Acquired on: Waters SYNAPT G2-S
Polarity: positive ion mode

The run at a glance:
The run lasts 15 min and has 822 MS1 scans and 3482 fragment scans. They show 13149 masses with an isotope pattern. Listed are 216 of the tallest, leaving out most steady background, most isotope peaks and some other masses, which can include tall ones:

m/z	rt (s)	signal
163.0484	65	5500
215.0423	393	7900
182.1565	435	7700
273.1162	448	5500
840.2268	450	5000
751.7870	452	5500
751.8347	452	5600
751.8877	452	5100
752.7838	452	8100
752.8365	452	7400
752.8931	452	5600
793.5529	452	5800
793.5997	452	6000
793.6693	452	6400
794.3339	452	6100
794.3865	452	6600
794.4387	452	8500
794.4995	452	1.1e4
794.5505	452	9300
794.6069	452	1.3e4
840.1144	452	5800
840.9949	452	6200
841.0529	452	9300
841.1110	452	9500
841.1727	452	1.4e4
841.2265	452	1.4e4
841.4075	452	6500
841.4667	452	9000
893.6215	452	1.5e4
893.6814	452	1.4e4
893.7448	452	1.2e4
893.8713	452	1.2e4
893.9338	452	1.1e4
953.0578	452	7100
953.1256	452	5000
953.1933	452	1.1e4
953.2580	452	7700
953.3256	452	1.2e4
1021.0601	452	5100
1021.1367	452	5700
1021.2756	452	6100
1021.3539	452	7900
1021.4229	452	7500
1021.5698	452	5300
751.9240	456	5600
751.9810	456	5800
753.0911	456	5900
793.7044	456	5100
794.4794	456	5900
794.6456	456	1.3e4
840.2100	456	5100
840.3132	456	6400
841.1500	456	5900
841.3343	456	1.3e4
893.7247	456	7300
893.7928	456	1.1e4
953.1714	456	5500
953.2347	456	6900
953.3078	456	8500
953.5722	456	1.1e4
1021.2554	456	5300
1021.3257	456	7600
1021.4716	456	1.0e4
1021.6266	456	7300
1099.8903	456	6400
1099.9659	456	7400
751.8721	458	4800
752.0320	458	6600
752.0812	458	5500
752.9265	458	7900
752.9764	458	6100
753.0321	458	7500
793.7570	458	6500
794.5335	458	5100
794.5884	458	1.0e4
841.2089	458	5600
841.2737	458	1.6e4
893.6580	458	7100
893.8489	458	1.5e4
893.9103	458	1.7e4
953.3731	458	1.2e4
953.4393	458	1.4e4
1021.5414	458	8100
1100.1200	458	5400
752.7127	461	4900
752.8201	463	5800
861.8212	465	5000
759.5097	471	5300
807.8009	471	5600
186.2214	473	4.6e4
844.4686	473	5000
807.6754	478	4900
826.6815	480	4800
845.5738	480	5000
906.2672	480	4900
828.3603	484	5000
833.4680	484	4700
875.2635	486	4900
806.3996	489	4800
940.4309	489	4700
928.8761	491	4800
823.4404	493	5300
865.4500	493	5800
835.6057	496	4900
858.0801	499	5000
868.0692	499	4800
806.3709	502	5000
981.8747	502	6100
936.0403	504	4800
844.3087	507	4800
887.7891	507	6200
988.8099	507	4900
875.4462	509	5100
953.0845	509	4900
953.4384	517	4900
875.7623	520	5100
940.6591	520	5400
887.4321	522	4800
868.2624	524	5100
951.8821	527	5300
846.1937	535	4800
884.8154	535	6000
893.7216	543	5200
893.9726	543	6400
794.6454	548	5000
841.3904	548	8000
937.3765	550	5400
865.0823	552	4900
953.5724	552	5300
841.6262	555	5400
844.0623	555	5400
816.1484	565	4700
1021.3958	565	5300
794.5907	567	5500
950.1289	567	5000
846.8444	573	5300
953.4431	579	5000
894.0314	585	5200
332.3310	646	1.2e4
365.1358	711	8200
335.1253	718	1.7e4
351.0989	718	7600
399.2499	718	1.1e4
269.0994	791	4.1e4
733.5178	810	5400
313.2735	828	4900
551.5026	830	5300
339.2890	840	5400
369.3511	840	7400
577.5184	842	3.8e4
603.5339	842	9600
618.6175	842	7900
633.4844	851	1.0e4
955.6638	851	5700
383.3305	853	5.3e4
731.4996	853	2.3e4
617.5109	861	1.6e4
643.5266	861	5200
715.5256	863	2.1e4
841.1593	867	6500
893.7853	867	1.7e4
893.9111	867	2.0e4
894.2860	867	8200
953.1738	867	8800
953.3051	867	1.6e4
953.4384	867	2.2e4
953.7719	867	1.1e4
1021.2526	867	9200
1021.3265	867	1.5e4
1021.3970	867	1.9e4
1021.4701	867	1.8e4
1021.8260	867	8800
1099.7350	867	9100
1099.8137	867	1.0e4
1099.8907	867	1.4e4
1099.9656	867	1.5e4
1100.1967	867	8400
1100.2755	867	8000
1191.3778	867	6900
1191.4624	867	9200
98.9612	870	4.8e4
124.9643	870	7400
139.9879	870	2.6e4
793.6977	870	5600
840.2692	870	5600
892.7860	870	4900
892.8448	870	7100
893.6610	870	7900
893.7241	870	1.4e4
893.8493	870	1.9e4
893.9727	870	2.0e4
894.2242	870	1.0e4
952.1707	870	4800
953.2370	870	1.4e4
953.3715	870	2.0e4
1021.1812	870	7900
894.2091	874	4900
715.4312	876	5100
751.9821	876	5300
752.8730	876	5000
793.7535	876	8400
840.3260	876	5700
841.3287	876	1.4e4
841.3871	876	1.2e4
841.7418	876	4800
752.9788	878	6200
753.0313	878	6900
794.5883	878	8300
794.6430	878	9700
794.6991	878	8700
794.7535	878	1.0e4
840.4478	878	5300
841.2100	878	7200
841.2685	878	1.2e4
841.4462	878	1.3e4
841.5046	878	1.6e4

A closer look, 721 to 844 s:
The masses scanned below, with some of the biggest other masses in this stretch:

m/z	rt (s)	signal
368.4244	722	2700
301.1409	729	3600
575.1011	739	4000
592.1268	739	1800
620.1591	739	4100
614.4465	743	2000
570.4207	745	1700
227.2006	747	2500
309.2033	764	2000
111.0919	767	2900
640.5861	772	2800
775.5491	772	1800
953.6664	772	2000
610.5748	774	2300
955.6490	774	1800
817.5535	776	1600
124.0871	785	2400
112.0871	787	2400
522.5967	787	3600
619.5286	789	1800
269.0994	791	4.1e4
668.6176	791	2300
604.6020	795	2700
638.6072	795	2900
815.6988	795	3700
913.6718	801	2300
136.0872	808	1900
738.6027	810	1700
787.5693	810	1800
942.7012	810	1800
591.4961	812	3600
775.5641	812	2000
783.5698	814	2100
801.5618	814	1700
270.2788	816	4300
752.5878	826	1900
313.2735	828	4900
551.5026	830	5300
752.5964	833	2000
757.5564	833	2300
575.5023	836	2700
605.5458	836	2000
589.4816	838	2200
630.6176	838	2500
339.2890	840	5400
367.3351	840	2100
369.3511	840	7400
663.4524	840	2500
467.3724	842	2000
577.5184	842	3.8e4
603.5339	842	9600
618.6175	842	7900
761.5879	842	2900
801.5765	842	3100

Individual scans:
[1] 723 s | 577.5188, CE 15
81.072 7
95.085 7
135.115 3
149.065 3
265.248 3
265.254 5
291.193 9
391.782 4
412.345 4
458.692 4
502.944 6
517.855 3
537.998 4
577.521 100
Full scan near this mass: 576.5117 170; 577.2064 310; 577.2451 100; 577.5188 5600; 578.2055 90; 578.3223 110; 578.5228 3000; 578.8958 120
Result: Best ion formula, uncertain: C37H69O4+.

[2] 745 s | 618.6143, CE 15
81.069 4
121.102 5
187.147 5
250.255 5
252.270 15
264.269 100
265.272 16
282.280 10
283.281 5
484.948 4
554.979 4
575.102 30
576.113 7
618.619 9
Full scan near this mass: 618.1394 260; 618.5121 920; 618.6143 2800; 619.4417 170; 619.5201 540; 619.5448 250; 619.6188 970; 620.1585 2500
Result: Fragments are those of a ceramide. Mass fits Cer 18:1;O2/23:0, C41H81NO3, as [M+H-H2O]+.
Annotated peaks:
- 618.619 = C41H80NO2+ (precursor)
- 282.280 = C18H36NO+
- 264.269 = C18H34N+
- 252.270 = C17H34N+
- 187.147 = C14H19+
- 121.102 = C9H13+
- 81.069 = C6H9+

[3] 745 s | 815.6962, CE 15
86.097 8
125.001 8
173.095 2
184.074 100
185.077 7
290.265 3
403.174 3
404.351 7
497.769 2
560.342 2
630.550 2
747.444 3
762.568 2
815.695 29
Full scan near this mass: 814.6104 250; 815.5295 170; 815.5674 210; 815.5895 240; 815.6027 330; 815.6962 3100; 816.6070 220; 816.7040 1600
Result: SM 42:1;O2, C47H95N2O6P, [M+H]+; sphingomyelin by its class-specific fragments. Sum composition; the individual chains are not resolved.
Annotated peaks:
- 815.695 = C47H96N2O6P+ (precursor)
- 404.351 = C26H46NO2+
- 125.001 = C2H6O4P+
- 86.097 = C5H12N+

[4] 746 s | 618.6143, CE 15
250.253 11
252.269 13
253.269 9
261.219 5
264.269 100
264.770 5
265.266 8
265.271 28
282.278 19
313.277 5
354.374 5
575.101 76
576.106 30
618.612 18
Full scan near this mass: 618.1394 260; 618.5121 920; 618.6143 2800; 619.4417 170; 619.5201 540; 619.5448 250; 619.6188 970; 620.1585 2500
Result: [M+H-H2O]+ of Cer 18:1;O2/23:0, C41H81NO3 (rule-based lipid annotation). Double-bond positions are not determined.
Annotated peaks:
- 618.612 = C41H80NO2+ (precursor)
- 354.374 = C23H48NO+
- 282.278 = C18H36NO+
- 264.269 = C18H34N+
- 261.219 = C18H29O+
- 252.269 = C17H34N+
- 250.253 = C17H32N+

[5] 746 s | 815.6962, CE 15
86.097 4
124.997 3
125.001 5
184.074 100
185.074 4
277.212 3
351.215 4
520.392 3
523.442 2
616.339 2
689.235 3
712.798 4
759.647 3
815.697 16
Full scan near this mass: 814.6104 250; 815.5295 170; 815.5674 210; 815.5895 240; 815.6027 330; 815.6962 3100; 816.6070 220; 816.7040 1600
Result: [M+H]+ of SM 42:1;O2, C47H95N2O6P (rule-based lipid annotation). Only the total of carbons and double bonds is known.

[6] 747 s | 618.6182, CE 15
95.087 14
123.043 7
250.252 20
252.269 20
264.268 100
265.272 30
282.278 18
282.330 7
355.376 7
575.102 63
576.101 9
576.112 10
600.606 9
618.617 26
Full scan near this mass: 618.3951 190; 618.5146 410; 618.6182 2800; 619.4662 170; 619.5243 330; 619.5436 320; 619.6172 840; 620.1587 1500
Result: [M+H-H2O]+ of Cer 18:1;O2/23:0, C41H81NO3 (rule-based lipid annotation).
Annotated peaks:
- 618.617 = C41H80NO2+ (precursor)
- 600.606 = C41H78NO+
- 282.278 = C18H36NO+
- 264.268 = C18H34N+
- 252.269 = C17H34N+
- 250.252 = C17H32N+
- 123.043 = C7H7O2+
- 95.087 = C7H11+

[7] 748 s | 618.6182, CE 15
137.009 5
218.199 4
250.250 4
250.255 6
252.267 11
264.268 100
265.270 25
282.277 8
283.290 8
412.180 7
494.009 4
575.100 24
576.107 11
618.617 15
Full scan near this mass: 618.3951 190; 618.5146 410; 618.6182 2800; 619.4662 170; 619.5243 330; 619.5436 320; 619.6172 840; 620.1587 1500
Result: [M+H-H2O]+ of Cer 18:1;O2/23:0, C41H81NO3 (rule-based lipid annotation).
Annotated peaks:
- 618.617 = C41H80NO2+ (precursor)
- 282.277 = C18H36NO+
- 264.268 = C18H34N+
- 252.267 = C17H34N+
- 250.255 = C17H32N+
- 250.250 = C17H32N+

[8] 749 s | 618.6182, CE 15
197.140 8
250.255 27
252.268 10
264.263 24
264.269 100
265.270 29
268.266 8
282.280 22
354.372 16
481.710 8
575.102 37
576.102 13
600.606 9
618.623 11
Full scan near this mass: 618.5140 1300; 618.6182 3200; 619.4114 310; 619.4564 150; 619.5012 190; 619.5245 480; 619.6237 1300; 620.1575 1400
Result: The fragments point to ceramide: Cer 18:1;O2/23:0, C41H81NO3, [M+H-H2O]+. Double-bond positions are not determined.
Annotated peaks:
- 618.623 = C41H80NO2+ (precursor)
- 600.606 = C41H78NO+
- 354.372 = C23H48NO+
- 282.280 = C18H36NO+
- 264.269 = C18H34N+
- 252.268 = C17H34N+
- 250.255 = C17H32N+

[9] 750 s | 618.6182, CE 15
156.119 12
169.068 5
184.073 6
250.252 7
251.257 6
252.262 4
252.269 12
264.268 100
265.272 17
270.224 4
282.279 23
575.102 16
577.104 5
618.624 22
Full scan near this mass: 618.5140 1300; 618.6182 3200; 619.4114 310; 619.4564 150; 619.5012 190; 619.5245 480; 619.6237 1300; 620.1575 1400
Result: ceramide; Cer 18:1;O2/23:0; C41H81NO3; [M+H-H2O]+. Double-bond positions are not determined.
Annotated peaks:
- 282.279 = C18H36NO+
- 264.268 = C18H34N+
- 252.269 = C17H34N+
- 250.252 = C17H32N+

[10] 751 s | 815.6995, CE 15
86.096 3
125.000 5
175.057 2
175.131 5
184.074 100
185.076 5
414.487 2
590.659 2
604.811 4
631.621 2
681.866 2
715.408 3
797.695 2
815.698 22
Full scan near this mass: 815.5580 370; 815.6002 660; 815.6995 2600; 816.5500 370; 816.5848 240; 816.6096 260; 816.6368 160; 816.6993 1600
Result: SM 42:1;O2, C47H95N2O6P, [M+H]+; sphingomyelin by its class-specific fragments.
Annotated peaks:
- 815.698 = C47H96N2O6P+ (precursor)
- 175.131 = C9H19O3+
- 125.000 = C2H6O4P+

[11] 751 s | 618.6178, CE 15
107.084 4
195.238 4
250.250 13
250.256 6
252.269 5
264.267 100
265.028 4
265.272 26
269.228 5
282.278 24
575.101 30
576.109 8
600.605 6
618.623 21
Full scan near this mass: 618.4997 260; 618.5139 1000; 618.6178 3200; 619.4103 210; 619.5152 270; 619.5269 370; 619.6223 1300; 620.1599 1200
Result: Level 3: Cer 18:1;O2/23:0 | C41H81NO3 | [M+H-H2O]+.
Annotated peaks:
- 618.623 = C41H80NO2+ (precursor)
- 600.605 = C41H78NO+
- 282.278 = C18H36NO+
- 269.228 = C20H29+
- 264.267 = C18H34N+
- 252.269 = C17H34N+
- 250.250 = C17H32N+
- 107.084 = C8H11+

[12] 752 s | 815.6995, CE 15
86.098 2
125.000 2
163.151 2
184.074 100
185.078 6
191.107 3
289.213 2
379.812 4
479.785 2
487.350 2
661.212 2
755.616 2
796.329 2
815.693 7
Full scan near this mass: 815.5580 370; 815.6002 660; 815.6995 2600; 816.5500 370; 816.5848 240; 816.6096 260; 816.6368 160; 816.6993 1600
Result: Fragments are those of a sphingomyelin. Mass fits SM 42:1;O2, C47H95N2O6P, as [M+H]+. Only the total of carbons and double bonds is known.

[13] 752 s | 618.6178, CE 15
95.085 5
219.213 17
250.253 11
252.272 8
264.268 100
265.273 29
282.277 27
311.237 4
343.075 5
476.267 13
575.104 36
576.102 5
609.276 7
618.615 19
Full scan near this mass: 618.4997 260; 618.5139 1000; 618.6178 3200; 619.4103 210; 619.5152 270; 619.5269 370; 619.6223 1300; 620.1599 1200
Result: ceramide; Cer 18:1;O2/23:0; C41H81NO3; [M+H-H2O]+. Double-bond positions are not determined.
Annotated peaks:
- 618.615 = C41H80NO2+ (precursor)
- 282.277 = C18H36NO+
- 264.268 = C18H34N+
- 250.253 = C17H32N+
- 95.085 = C7H11+

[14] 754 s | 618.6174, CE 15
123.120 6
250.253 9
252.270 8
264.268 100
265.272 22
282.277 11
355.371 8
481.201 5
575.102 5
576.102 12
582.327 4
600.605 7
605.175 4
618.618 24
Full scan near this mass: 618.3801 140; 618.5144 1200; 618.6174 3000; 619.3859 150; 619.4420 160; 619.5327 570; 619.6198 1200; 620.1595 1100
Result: ceramide; Cer 18:1;O2/23:0; C41H81NO3; [M+H-H2O]+. Double-bond positions are not determined.
Annotated peaks:
- 618.618 = C41H80NO2+ (precursor)
- 600.605 = C41H78NO+
- 282.277 = C18H36NO+
- 264.268 = C18H34N+
- 252.270 = C17H34N+
- 250.253 = C17H32N+

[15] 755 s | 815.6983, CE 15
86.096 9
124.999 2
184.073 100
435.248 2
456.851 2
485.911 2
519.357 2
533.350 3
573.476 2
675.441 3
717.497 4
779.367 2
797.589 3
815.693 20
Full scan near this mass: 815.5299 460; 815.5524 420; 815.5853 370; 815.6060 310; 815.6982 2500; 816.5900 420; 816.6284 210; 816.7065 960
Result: [M+H]+ of SM 42:1;O2, C47H95N2O6P (rule-based lipid annotation). Only the total of carbons and double bonds is known.
Annotated peaks:
- 815.693 = C47H96N2O6P+ (precursor)
- 86.096 = C5H12N+

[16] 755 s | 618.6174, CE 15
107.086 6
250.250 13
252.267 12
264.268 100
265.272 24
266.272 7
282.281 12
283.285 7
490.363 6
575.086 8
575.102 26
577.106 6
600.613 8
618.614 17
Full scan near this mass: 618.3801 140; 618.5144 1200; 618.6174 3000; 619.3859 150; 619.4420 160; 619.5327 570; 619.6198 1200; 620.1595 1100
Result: Level 3: Cer 18:1;O2/23:0 | C41H81NO3 | [M+H-H2O]+.
Annotated peaks:
- 618.614 = C41H80NO2+ (precursor)
- 282.281 = C18H36NO+
- 264.268 = C18H34N+
- 252.267 = C17H34N+
- 250.250 = C17H32N+
- 107.086 = C8H11+

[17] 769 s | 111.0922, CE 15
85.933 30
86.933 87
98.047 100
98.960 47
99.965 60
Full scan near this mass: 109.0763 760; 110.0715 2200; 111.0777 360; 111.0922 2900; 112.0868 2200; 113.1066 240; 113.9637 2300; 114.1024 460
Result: Best ion formula, uncertain: C6H11N2+. A better scan would help confirm this. Some main peaks are unassigned, so the spectrum may be mixed.

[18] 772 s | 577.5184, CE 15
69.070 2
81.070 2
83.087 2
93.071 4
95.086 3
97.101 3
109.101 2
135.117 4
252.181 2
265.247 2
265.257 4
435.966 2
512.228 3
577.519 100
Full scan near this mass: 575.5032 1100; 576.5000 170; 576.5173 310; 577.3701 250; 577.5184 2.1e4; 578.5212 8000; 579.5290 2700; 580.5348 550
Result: The ion is C37H69O4+. A better scan would help confirm this.

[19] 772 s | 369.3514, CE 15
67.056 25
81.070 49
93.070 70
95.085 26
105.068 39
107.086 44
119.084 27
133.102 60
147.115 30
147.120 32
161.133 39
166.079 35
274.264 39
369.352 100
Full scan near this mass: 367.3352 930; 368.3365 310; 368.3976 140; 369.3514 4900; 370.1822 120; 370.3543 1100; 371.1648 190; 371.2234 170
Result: Best ion formula, uncertain: C27H45+.
Annotated peaks:
- 369.352 = C27H45+ (precursor)
- 161.133 = C12H17+
- 147.115 = C11H15+
- 133.102 = C10H13+
- 119.084 = C9H11+
- 107.086 = C8H11+
- 105.068 = C8H9+
- 95.085 = C7H11+
- 93.070 = C7H9+
- 81.070 = C6H9+

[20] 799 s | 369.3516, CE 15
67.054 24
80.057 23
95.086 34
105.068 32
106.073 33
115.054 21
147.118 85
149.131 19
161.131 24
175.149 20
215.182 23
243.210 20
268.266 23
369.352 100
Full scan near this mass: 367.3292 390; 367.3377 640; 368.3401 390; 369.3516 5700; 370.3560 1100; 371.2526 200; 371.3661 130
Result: Best ion formula, uncertain: C27H45+. A better scan would help confirm this. Some main peaks are unassigned, so the spectrum may be mixed.

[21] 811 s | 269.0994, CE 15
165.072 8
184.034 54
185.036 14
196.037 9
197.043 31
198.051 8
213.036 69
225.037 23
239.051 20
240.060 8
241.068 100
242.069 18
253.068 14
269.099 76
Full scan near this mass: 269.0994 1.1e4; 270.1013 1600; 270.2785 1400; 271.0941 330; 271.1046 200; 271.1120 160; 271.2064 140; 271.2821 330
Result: [M+H]+ of C17H16OS. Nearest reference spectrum 2,4-Diethyl-thioxanthen-9-one, c1ccc2sc3c(CC)cc(CC)cc3c(=O)c2c1; the fit is partial, so an isomer is as likely.
Annotated peaks:
- 269.099 = C17H17OS+ (precursor)
- 253.068 = C16H13OS+
- 241.068 = C15H13OS+
- 239.051 = C15H11OS+
- 225.037 = C14H9OS+
- 213.036 = C13H9OS+
- 197.043 = C13H9S+

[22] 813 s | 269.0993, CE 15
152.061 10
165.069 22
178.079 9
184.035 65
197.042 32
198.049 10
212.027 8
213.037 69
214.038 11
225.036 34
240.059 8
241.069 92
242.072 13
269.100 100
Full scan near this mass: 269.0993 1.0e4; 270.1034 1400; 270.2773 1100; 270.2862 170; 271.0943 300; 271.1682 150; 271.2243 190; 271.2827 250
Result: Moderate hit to 2,4-Diethyl-thioxanthen-9-one, CCc1cc(CC)c2sc3ccccc3c(=O)c2c1; C17H16OS as [M+H]+. The formula is firmer than the structure.
Annotated peaks:
- 269.100 = C17H17OS+ (precursor)
- 241.069 = C15H13OS+
- 225.036 = C14H9OS+
- 213.037 = C13H9OS+
- 197.042 = C13H9S+

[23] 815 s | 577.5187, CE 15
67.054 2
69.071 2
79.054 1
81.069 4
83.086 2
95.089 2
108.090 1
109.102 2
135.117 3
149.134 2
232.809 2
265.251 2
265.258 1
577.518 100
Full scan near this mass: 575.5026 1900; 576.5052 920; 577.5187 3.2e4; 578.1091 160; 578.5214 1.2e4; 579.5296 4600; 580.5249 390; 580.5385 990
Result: Best ion formula, uncertain: C37H69O4+. A better scan would help confirm this.

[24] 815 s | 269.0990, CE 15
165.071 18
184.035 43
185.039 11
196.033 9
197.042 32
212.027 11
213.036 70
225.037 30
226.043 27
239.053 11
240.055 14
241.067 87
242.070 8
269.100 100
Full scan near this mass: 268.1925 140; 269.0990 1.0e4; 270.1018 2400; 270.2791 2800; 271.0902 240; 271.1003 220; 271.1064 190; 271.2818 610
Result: C17H16OS, [M+H]+: 2,4-Diethyl-thioxanthen-9-one or an isomer (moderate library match). c12ccccc1sc1c(CC)cc(CC)cc1c2=O.
Annotated peaks:
- 269.100 = C17H17OS+ (precursor)
- 241.067 = C15H13OS+
- 239.053 = C15H11OS+
- 225.037 = C14H9OS+
- 213.036 = C13H9OS+
- 197.042 = C13H9S+

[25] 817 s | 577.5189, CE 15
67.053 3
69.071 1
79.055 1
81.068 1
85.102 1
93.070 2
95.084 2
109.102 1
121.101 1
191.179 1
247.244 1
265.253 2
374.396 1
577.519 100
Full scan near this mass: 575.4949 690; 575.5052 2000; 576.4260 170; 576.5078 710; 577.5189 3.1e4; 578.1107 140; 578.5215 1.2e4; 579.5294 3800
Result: Best ion formula, uncertain: C37H69O4+.
Annotated peaks:
- 577.519 = C37H69O4+ (precursor)
- 265.253 = C18H33O+
- 191.179 = C14H23+
- 121.101 = C9H13+
- 109.102 = C8H13+
- 95.084 = C7H11+
- 93.070 = C7H9+
- 85.102 = C6H13+
- 81.068 = C6H9+
- 79.055 = C6H7+
- 69.071 = C5H9+
- 67.053 = C5H7+

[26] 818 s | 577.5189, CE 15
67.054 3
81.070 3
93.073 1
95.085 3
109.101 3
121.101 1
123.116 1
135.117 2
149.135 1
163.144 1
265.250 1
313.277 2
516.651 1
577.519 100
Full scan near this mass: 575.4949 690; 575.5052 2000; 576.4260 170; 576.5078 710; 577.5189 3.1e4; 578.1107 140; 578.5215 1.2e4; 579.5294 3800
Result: Best ion formula, uncertain: C37H69O4+.
Annotated peaks:
- 577.519 = C37H69O4+ (precursor)
- 265.250 = C18H33O+
- 135.117 = C10H15+
- 123.116 = C9H15+
- 121.101 = C9H13+
- 109.101 = C8H13+
- 95.085 = C7H11+
- 81.070 = C6H9+
- 67.054 = C5H7+

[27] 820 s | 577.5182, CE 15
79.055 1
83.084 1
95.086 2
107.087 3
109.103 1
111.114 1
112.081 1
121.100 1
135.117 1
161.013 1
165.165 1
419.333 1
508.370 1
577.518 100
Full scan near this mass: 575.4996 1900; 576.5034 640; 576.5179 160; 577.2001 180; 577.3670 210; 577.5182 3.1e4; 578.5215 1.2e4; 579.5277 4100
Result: The ion is C37H69O4+. A better scan would help confirm this.

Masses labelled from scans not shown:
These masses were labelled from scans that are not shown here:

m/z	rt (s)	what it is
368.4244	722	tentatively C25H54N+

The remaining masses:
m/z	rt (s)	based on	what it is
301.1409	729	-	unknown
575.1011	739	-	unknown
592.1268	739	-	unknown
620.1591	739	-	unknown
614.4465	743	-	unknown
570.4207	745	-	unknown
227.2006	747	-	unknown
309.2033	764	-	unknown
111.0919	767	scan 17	tentatively C6H11N2+ (the spectrum may be mixed)
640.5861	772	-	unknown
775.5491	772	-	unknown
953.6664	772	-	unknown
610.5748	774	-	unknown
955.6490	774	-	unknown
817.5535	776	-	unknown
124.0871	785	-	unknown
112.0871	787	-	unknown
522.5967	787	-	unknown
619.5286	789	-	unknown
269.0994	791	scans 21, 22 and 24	tentatively 2,4-Diethyl-thioxanthen-9-one or an isomer, C17H16OS [M+H]+, usually a lab contaminant
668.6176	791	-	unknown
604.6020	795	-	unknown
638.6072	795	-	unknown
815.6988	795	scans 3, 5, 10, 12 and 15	SM 42:1;O2, C47H95N2O6P [M+H]+
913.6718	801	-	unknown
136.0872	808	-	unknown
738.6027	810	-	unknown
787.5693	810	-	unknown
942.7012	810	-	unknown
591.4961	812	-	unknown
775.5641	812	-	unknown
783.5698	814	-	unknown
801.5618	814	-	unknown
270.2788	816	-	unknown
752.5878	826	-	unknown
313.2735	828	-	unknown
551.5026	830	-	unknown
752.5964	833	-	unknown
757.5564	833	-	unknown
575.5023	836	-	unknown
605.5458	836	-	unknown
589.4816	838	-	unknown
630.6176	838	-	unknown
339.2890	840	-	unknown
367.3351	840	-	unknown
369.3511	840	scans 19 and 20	tentatively C27H45+
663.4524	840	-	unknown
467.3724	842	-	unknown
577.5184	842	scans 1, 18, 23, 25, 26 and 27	tentatively C37H69O4+
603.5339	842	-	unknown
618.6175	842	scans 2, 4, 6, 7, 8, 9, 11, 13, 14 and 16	Cer 18:1;O2/23:0, C41H81NO3 [M+H-H2O]+
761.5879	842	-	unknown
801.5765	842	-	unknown